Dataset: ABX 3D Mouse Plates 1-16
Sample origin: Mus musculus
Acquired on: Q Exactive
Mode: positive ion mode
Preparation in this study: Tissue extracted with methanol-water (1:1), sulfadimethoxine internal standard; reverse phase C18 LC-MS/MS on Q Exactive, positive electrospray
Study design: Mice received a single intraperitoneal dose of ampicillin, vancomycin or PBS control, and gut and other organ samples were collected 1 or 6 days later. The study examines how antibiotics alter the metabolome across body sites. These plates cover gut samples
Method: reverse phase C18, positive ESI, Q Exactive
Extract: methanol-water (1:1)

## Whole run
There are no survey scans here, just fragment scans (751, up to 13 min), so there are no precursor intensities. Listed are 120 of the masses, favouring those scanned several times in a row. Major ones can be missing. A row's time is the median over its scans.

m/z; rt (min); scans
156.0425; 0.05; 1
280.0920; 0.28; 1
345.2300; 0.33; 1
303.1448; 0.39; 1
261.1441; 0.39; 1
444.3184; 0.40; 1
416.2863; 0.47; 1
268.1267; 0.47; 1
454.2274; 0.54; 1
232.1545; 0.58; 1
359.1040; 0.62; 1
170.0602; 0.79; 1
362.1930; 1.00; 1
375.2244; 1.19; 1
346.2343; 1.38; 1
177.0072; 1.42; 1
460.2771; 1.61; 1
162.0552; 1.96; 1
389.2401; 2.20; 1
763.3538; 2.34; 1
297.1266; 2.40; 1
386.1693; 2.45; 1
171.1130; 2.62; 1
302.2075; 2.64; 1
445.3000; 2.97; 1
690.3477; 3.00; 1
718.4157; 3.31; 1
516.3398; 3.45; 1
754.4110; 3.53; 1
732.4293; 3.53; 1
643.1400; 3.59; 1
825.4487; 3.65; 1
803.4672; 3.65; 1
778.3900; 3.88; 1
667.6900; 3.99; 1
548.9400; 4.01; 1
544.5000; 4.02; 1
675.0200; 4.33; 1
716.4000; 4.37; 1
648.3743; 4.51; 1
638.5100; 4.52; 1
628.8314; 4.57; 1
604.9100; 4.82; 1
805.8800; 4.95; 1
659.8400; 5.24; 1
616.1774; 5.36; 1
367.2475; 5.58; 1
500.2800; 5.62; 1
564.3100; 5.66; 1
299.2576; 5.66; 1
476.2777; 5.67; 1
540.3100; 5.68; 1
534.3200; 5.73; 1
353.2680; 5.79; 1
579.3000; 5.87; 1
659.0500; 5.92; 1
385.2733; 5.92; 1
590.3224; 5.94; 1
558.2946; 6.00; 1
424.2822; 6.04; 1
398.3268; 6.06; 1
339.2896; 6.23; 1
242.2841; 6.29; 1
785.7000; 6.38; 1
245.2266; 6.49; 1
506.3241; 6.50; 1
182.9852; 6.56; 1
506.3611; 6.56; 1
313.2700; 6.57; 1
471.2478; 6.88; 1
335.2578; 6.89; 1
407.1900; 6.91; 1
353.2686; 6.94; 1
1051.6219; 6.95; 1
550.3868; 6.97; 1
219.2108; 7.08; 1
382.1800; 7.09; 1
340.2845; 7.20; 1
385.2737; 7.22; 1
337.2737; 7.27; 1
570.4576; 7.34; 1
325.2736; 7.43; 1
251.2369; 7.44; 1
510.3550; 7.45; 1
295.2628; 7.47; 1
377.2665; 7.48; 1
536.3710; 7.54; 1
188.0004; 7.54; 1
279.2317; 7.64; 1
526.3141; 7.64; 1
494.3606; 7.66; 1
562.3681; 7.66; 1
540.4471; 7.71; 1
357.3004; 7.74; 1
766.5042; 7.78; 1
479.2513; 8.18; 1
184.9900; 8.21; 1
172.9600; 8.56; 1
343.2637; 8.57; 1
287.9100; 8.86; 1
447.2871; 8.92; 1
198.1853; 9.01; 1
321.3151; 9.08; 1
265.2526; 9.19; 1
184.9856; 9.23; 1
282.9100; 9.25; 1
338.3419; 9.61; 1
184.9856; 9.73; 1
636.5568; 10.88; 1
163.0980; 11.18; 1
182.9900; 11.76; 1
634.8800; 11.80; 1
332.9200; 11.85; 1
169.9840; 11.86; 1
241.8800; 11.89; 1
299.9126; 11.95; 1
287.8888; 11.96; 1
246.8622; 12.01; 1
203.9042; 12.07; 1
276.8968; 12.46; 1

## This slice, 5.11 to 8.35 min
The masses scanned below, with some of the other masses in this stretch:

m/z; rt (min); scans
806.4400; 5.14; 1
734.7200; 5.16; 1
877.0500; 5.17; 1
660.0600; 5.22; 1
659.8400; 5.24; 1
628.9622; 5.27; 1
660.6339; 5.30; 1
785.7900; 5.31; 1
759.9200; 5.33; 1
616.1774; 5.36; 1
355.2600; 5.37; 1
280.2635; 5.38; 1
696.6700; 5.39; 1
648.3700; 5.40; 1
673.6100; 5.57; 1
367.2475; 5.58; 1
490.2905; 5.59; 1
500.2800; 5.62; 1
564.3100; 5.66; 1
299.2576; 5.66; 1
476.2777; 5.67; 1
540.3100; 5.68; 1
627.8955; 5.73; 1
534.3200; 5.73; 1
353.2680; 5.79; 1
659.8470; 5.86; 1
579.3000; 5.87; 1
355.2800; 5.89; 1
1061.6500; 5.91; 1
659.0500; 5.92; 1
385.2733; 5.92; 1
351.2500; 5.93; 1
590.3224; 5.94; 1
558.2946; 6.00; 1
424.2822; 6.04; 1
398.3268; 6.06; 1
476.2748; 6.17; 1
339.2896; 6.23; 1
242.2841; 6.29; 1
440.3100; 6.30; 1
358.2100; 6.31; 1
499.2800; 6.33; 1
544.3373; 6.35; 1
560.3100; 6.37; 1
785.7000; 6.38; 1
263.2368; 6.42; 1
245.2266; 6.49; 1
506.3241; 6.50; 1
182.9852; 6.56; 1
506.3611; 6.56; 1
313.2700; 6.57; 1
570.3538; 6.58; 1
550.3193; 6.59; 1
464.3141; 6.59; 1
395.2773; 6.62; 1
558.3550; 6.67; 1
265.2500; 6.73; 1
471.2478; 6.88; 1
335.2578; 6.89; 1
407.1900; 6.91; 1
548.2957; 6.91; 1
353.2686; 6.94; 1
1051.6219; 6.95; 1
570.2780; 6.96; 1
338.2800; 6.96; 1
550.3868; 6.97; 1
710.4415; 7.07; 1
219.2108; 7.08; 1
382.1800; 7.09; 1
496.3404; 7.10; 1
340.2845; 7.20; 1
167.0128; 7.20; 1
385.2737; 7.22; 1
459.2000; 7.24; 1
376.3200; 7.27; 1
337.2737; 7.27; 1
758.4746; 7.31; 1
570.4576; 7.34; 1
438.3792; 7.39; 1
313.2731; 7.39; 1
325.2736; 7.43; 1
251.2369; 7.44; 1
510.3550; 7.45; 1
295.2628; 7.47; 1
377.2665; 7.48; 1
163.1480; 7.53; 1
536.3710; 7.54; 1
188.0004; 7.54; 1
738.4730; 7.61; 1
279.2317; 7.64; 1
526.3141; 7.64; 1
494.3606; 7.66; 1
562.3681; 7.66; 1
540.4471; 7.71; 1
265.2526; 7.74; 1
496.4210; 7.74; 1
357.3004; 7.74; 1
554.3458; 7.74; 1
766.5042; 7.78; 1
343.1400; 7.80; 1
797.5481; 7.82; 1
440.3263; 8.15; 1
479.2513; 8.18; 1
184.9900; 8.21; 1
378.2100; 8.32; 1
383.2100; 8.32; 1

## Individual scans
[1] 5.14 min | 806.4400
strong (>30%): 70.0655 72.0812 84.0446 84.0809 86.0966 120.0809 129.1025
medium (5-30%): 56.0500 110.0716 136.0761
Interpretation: Low-mass fragments fit 136.0761 C8H10NO+, 129.1025 C6H13N2O+, 120.0809 C8H10N+, 110.0716 C5H8N3+, 86.0966 C5H12N+, 84.0809 C5H10N+, 84.0446 C4H6NO+, 72.0812 C4H10N+, 70.0655 C4H8N+, 56.0500 C3H6N+.

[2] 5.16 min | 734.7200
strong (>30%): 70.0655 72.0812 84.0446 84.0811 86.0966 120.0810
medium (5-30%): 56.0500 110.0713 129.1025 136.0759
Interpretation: Low-mass fragments fit 136.0759 C8H10NO+, 129.1025 C6H13N2O+, 120.0810 C8H10N+, 110.0713 C5H8N3+, 86.0966 C5H12N+, 84.0811 C5H10N+, 84.0446 C4H6NO+, 72.0812 C4H10N+, 70.0655 C4H8N+, 56.0500 C3H6N+. Tentative formulas, best first: C51H92NO+, score 0.25.

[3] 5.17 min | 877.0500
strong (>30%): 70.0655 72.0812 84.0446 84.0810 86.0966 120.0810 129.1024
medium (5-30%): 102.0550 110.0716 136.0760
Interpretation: Low-mass fragments fit 136.0760 C8H10NO+, 129.1024 C6H13N2O+, 120.0810 C8H10N+, 110.0716 C5H8N3+, 102.0550 C4H8NO2+, 86.0966 C5H12N+, 84.0810 C5H10N+, 84.0446 C4H6NO+, 72.0812 C4H10N+, 70.0655 C4H8N+.

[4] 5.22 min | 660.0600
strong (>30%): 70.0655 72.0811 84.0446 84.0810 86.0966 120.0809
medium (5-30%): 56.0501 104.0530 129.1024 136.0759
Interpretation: Low-mass fragments fit 136.0759 C8H10NO+, 129.1024 C6H13N2O+, 120.0809 C8H10N+, 86.0966 C5H12N+, 84.0810 C5H10N+, 84.0446 C4H6NO+, 72.0811 C4H10N+, 70.0655 C4H8N+, 56.0501 C3H6N+.

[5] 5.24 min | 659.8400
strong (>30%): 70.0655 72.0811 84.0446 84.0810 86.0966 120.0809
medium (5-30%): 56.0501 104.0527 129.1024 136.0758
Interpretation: Low-mass fragments fit 136.0758 C8H10NO+, 129.1024 C6H13N2O+, 120.0809 C8H10N+, 86.0966 C5H12N+, 84.0810 C5H10N+, 84.0446 C4H6NO+, 72.0811 C4H10N+, 70.0655 C4H8N+, 56.0501 C3H6N+.

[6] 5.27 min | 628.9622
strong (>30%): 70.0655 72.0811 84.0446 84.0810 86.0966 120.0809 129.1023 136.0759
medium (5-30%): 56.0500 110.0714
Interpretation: Low-mass fragments fit 136.0759 C8H10NO+, 129.1023 C6H13N2O+, 120.0809 C8H10N+, 110.0714 C5H8N3+, 86.0966 C5H12N+, 84.0810 C5H10N+, 84.0446 C4H6NO+, 72.0811 C4H10N+, 70.0655 C4H8N+, 56.0500 C3H6N+.

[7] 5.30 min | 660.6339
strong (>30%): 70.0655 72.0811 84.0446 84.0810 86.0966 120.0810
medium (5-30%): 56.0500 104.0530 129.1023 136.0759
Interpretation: Low-mass fragments fit 136.0759 C8H10NO+, 129.1023 C6H13N2O+, 120.0810 C8H10N+, 86.0966 C5H12N+, 84.0810 C5H10N+, 84.0446 C4H6NO+, 72.0811 C4H10N+, 70.0655 C4H8N+, 56.0500 C3H6N+.

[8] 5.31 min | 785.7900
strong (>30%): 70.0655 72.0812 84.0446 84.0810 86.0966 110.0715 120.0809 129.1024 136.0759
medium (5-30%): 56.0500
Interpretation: Low-mass fragments fit 136.0759 C8H10NO+, 129.1024 C6H13N2O+, 120.0809 C8H10N+, 110.0715 C5H8N3+, 86.0966 C5H12N+, 84.0810 C5H10N+, 84.0446 C4H6NO+, 72.0812 C4H10N+, 70.0655 C4H8N+, 56.0500 C3H6N+.

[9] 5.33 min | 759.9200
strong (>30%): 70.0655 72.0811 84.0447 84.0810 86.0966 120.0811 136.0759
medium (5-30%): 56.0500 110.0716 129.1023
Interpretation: Low-mass fragments fit 136.0759 C8H10NO+, 129.1023 C6H13N2O+, 120.0811 C8H10N+, 110.0716 C5H8N3+, 86.0966 C5H12N+, 84.0810 C5H10N+, 84.0447 C4H6NO+, 72.0811 C4H10N+, 70.0655 C4H8N+, 56.0500 C3H6N+.

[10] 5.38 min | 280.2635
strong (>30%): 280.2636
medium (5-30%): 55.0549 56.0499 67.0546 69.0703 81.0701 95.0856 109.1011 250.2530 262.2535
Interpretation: Tentatively the lipid SPB 18:2;O2 (C18H35NO2, [M+H-H2O]+).
Peaks:
- 55.0549 = C4H7+
- 56.0499 = C3H6N+
- 67.0546 = C5H7+
- 69.0703 = C5H9+
- 81.0701 = C6H9+
- 95.0856 = C7H11+
- 109.1011 = C8H13+
- 250.2530 = C17H32N+ (loss of CH2O)
- 262.2535 = C18H32N+ (loss of H2O)
- 280.2636 = precursor

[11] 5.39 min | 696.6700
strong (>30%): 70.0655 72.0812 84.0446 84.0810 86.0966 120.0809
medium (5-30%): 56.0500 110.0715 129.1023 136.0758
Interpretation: Low-mass fragments fit 136.0758 C8H10NO+, 129.1023 C6H13N2O+, 120.0809 C8H10N+, 110.0715 C5H8N3+, 86.0966 C5H12N+, 84.0810 C5H10N+, 84.0446 C4H6NO+, 72.0812 C4H10N+, 70.0655 C4H8N+, 56.0500 C3H6N+.

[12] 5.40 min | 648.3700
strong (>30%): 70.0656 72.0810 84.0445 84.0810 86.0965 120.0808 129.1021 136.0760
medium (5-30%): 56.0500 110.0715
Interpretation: Low-mass fragments fit 136.0760 C8H10NO+, 129.1021 C6H13N2O+, 120.0808 C8H10N+, 110.0715 C5H8N3+, 86.0965 C5H12N+, 84.0810 C5H10N+, 84.0445 C4H6NO+, 72.0810 C4H10N+, 70.0656 C4H8N+, 56.0500 C3H6N+. Tentative formulas, best first: C30H54N3O12+, score 0.08.

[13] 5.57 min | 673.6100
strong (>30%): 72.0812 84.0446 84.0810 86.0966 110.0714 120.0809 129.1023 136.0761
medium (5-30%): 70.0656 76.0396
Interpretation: Tentative formulas, best first: C39H81N2O6+, score 0.56. Under C39H81N2O6+: fragments: 136.0761 C8H10NO+, 129.1023 C6H13N2O+, 120.0809 C8H10N+, 86.0966 C5H12N+, 84.0810 C5H10N+, 84.0446 C4H6NO+, 76.0396 C2H6NO2+, 72.0812 C4H10N+, 70.0656 C4H8N+.

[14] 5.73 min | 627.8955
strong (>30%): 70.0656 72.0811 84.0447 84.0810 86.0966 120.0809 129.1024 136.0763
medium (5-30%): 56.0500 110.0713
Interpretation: Low-mass fragments fit 136.0763 C8H10NO+, 129.1024 C6H13N2O+, 120.0809 C8H10N+, 110.0713 C5H8N3+, 86.0966 C5H12N+, 84.0810 C5H10N+, 84.0447 C4H6NO+, 72.0811 C4H10N+, 70.0656 C4H8N+, 56.0500 C3H6N+.

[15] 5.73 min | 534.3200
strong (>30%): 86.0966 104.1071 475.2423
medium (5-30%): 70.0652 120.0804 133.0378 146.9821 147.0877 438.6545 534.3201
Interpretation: Tentatively the lipid LPC 16:0;O (C24H50NO8P, [M+Na]+).
Peaks:
- 70.0652 = C4H8N+
- 86.0966 = C5H12N+
- 104.1071 = C5H14NO+
- 120.0804 = C8H10N+
- 146.9821 = C2H5NaO4P+
- 475.2423 = C21H41NaO8P+ (loss of C3H9N)
- 534.3201 = precursor

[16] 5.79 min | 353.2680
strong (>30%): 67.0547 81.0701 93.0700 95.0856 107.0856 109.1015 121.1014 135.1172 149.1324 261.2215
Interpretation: Tentatively the lipid MG 18:3 (C21H36O4, [M+H]+).
Peaks:
- 67.0547 = C5H7+
- 81.0701 = C6H9+
- 93.0700 = C7H9+
- 95.0856 = C7H11+
- 107.0856 = C8H11+
- 109.1015 = C8H13+
- 121.1014 = C9H13+
- 135.1172 = C10H15+
- 149.1324 = C11H17+
- 261.2215 = C18H29O+ (loss of C3H8O3)

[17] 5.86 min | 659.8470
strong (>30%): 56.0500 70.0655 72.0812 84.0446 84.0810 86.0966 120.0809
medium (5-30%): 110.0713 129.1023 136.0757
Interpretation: Low-mass fragments fit 136.0757 C8H10NO+, 129.1023 C6H13N2O+, 120.0809 C8H10N+, 110.0713 C5H8N3+, 86.0966 C5H12N+, 84.0810 C5H10N+, 84.0446 C4H6NO+, 72.0812 C4H10N+, 70.0655 C4H8N+, 56.0500 C3H6N+.

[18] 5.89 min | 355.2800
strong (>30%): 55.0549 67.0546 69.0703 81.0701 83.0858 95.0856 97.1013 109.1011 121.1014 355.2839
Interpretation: Low-mass fragments fit 121.1014 C9H13+, 109.1011 C8H13+, 97.1013 C7H13+, 95.0856 C7H11+, 83.0858 C6H11+, 81.0701 C6H9+, 69.0703 C5H9+, 67.0546 C5H7+, 55.0549 C4H7+.

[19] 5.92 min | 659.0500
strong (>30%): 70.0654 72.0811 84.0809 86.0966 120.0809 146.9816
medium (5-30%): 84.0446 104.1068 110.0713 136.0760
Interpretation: Low-mass fragments fit 136.0760 C8H10NO+, 120.0809 C8H10N+, 110.0713 C5H8N3+, 104.1068 C5H14NO+, 86.0966 C5H12N+, 84.0809 C5H10N+, 84.0446 C4H6NO+, 72.0811 C4H10N+, 70.0654 C4H8N+.

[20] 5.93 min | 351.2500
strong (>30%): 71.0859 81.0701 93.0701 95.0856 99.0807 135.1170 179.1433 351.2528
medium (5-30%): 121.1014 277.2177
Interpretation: Likely the lipid MG 16:1 (C19H36O4, [M+Na]+). This ion alone may not settle the call.
Peaks:
- 71.0859 = C5H11+
- 81.0701 = C6H9+
- 93.0701 = C7H9+
- 95.0856 = C7H11+
- 99.0807 = C6H11O+
- 121.1014 = C9H13+
- 135.1170 = C10H15+
- 179.1433 = C12H19O+
- 277.2177 = C18H29O2+
- 351.2528 = precursor

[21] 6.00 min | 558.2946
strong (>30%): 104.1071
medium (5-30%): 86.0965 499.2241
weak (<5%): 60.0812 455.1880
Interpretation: Tentatively the lipid LPC 18:2 (C26H50NO7P, [M+K]+).
Peaks:
- 86.0965 = C5H12N+
- 104.1071 = C5H14NO+
- 499.2241 = C23H41KO7P+ (loss of C3H9N)

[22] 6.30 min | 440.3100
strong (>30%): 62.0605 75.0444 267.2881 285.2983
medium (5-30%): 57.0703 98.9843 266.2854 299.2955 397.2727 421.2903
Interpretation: Low-mass fragments fit 75.0444 C3H7O2+, 62.0605 C2H8NO+, 57.0703 C4H9+.

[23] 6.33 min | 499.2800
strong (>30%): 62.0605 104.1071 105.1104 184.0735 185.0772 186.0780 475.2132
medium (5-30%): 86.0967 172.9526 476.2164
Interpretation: Low-mass fragments fit 104.1071 C5H14NO+, 86.0967 C5H12N+, 62.0605 C2H8NO+.

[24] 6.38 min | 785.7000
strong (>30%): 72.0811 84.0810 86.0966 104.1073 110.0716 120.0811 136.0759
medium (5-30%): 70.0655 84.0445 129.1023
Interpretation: Low-mass fragments fit 136.0759 C8H10NO+, 129.1023 C6H13N2O+, 120.0811 C8H10N+, 110.0716 C5H8N3+, 104.1073 C5H14NO+, 86.0966 C5H12N+, 84.0810 C5H10N+, 84.0445 C4H6NO+, 72.0811 C4H10N+, 70.0655 C4H8N+.

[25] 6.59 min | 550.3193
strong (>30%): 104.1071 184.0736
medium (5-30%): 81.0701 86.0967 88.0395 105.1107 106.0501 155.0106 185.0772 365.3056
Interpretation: Low-mass fragments fit 106.0501 C3H8NO3+, 104.1071 C5H14NO+, 88.0395 C3H6NO2+, 86.0967 C5H12N+, 81.0701 C6H9+. Tentative formulas, best first: C24H49NNaO11+, score 0.11.

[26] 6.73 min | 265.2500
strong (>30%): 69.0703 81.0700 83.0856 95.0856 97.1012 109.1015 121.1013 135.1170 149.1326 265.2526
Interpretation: Tentative formulas, best first: C16H34NaO+, score 0.22.

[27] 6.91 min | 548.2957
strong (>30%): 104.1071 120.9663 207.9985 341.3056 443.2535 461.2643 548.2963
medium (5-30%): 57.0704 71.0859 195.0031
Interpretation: Tentatively the lipid LPS 18:0 (C24H48NO9P, [M+Na]+).
Peaks:
- 57.0704 = C4H9+
- 71.0859 = C5H11+
- 104.1071 = C5H14NO+
- 195.0031 = C3H9NaO6P+
- 207.9985 = C3H8NNaO6P+
- 341.3056 = C21H41O3+
- 443.2535 = C21H41NaO6P+
- 461.2643 = C21H43NaO7P+ (loss of C3H5NO2)
- 548.2963 = precursor

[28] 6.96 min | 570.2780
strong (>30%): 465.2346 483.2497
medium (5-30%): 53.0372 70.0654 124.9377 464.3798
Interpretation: Comes out with scan 27, and the two masses fit one molecule, C24H48NO9P, as [M+Na]+ there and [M+2Na-H]+ here. From this scan alone: Low-mass fragments fit 70.0654 C4H8N+. Tentative formulas, best first: C28H41N3NaO8+, score 0.08.

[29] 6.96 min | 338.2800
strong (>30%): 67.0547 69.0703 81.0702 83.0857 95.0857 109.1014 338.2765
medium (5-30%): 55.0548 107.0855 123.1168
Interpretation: Low-mass fragments fit 123.1168 C9H15+, 109.1014 C8H13+, 107.0855 C8H11+, 95.0857 C7H11+, 83.0857 C6H11+, 81.0702 C6H9+, 69.0703 C5H9+, 67.0547 C5H7+, 55.0548 C4H7+.

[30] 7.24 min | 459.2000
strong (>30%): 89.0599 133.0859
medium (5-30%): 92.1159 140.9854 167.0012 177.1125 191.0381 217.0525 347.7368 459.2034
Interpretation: Low-mass fragments fit 133.0859 C6H13O3+, 89.0599 C4H9O2+. Tentative formulas, best first: C19H32N4O7P+, score 0.08.

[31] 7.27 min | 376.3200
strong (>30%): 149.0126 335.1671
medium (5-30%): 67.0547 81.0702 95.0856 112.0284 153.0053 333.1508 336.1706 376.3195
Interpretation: Low-mass fragments fit 95.0856 C7H11+, 81.0702 C6H9+, 67.0547 C5H7+.

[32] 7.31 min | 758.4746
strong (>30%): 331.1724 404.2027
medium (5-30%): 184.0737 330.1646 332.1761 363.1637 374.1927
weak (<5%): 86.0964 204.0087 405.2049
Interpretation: Best ion formula, uncertain: C32H72NO18+. This ion alone may not settle the call.

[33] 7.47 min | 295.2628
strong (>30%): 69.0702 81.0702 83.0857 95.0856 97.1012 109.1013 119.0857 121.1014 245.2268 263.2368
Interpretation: Tentatively the lipid FA 18:1;O methyl ester (C19H36O3, [M+H-H2O]+).
Peaks:
- 69.0702 = C5H9+
- 81.0702 = C6H9+
- 83.0857 = C6H11+
- 95.0856 = C7H11+
- 97.1012 = C7H13+
- 109.1013 = C8H13+
- 119.0857 = C9H11+
- 121.1014 = C9H13+
- 245.2268 = C18H29+
- 263.2368 = C18H31O+ (loss of CH4O)

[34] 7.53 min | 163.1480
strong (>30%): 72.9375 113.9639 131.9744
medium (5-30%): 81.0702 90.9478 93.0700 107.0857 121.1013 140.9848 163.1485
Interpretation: Best ion formula, uncertain: C12H19+. This scan alone may not settle the call. Some main peaks are unassigned, so the spectrum may be mixed.

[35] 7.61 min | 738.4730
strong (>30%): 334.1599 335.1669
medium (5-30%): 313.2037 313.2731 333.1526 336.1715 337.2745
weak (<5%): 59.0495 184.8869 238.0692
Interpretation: Tentative formulas, best first: C47H64NO6+, score 0.38.

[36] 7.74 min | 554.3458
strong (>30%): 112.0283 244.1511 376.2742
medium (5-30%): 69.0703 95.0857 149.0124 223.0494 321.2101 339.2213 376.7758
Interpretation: Best ion formula, uncertain: C26H53NO9P+. Likely class: Glycerophospholipids. This scan alone may not settle the call.
Peaks:
- 69.0703 = C5H9+
- 95.0857 = C7H11+

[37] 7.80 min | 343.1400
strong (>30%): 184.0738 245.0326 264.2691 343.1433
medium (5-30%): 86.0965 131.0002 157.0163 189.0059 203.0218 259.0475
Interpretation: Low-mass fragments fit 86.0965 C5H12N+.

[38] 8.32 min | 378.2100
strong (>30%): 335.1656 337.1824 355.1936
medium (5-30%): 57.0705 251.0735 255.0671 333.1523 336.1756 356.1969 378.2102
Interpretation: Mass differences fit C2H7N to 333.1523. Low-mass fragments fit 57.0705 C4H9+.

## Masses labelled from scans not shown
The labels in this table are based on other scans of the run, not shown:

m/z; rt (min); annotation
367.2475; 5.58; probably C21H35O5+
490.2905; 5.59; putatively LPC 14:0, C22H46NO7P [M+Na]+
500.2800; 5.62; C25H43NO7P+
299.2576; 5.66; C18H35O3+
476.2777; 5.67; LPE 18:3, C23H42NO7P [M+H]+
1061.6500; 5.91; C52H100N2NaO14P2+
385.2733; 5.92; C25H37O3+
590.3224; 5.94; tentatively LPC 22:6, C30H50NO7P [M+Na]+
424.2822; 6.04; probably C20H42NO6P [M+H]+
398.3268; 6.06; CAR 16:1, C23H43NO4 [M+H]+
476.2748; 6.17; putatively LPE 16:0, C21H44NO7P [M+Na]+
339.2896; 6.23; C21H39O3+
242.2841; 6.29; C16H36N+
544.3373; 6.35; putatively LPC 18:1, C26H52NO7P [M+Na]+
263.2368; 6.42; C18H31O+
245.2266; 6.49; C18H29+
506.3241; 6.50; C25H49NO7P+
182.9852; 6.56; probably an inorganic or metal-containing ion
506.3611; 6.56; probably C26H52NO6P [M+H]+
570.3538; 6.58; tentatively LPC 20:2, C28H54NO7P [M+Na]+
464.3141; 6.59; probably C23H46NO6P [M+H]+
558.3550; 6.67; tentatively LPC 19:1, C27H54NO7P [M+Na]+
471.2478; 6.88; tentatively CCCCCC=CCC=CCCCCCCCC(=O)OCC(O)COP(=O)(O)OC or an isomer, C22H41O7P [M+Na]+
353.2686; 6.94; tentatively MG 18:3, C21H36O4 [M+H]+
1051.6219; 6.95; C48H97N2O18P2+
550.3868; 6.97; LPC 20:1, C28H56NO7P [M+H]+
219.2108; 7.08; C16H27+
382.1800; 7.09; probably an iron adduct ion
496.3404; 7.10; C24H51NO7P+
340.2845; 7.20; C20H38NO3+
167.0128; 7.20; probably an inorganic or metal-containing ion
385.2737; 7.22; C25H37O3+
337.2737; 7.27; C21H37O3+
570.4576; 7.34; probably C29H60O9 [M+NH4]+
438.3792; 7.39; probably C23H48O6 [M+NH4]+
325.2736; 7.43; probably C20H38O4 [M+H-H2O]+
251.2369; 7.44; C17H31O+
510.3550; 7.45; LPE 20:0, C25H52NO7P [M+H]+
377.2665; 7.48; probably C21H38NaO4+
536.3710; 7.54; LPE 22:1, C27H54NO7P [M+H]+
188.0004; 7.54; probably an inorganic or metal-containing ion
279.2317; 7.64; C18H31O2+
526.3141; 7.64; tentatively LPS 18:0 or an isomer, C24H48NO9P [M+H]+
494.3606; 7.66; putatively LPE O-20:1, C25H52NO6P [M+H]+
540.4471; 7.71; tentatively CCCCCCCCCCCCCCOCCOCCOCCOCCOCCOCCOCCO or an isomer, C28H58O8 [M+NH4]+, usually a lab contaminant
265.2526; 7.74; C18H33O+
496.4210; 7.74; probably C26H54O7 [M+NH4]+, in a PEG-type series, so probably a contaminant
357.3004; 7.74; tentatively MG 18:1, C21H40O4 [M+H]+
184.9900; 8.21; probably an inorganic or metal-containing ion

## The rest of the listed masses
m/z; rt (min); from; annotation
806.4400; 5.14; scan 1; not assigned
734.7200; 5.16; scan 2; not assigned
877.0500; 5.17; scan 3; not assigned
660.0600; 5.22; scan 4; not assigned
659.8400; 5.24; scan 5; not assigned
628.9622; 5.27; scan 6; not assigned
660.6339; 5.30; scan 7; not assigned
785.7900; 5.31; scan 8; not assigned
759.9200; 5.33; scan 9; not assigned
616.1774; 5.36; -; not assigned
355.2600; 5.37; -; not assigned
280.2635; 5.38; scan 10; tentatively SPB 18:2;O2, C18H35NO2 [M+H-H2O]+
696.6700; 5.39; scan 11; not assigned
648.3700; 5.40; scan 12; not assigned
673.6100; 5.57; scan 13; not assigned
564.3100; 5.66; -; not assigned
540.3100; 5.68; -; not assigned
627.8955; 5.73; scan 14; not assigned
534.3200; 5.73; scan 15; tentatively LPC 16:0;O, C24H50NO8P [M+Na]+
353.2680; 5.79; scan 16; tentatively MG 18:3, C21H36O4 [M+H]+
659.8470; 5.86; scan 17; not assigned
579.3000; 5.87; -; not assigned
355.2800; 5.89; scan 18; not assigned
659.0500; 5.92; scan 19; not assigned
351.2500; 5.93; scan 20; likely MG 16:1, C19H36O4 [M+Na]+
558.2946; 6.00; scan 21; tentatively LPC 18:2, C26H50NO7P [M+K]+
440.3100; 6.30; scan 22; not assigned
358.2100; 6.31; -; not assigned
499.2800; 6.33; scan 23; not assigned
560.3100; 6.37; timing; probably [M+K]+ of the molecule that gives 544.3373 (putatively LPC 18:1)
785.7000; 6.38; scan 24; not assigned
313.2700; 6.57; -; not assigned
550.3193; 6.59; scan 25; not assigned
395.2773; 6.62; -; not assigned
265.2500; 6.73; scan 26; not assigned
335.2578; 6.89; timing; probably [M+H-H2O]+ of the molecule that gives 353.2686 (tentatively MG 18:3)
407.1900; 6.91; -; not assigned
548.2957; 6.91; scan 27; tentatively LPS 18:0, C24H48NO9P [M+Na]+
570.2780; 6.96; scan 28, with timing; probably [M+2Na-H]+ of the molecule that gives 548.2957 (tentatively LPS 18:0)
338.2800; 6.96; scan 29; not assigned
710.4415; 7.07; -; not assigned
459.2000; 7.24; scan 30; not assigned
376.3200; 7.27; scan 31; not assigned
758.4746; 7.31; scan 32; tentatively C32H72NO18+
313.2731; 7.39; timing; probably [M+H]+ of the molecule that gives 295.2628 (tentatively FA 18:1;O methyl ester)
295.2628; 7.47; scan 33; tentatively FA 18:1;O methyl ester, C19H36O3 [M+H-H2O]+
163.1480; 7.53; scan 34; tentatively C12H19+ (the spectrum may be mixed)
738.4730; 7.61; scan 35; not assigned
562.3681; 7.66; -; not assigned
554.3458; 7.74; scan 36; tentatively C26H53NO9P+
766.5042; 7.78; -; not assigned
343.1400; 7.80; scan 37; not assigned
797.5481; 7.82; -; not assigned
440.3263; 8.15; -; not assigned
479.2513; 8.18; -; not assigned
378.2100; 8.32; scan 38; not assigned
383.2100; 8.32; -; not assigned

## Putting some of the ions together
- At 6.35 min, 2 masses probably come from one molecule, putatively LPC 18:1 (C26H52NO7P): 544.3373 [M+Na]+ and 560.3100 [M+K]+.
- At 6.91 min, 2 masses probably come from one molecule, tentatively LPS 18:0 (C24H48NO9P): 548.2957 [M+Na]+ and 570.2780 [M+2Na-H]+.
- At 6.94 min, 2 masses probably come from one molecule, tentatively MG 18:3 (C21H36O4): 353.2686 [M+H]+ and 335.2578 [M+H-H2O]+.
- At 7.47 min, 2 masses probably come from one molecule, tentatively FA 18:1;O methyl ester (C19H36O3): 295.2628 [M+H-H2O]+ and 313.2731 [M+H]+.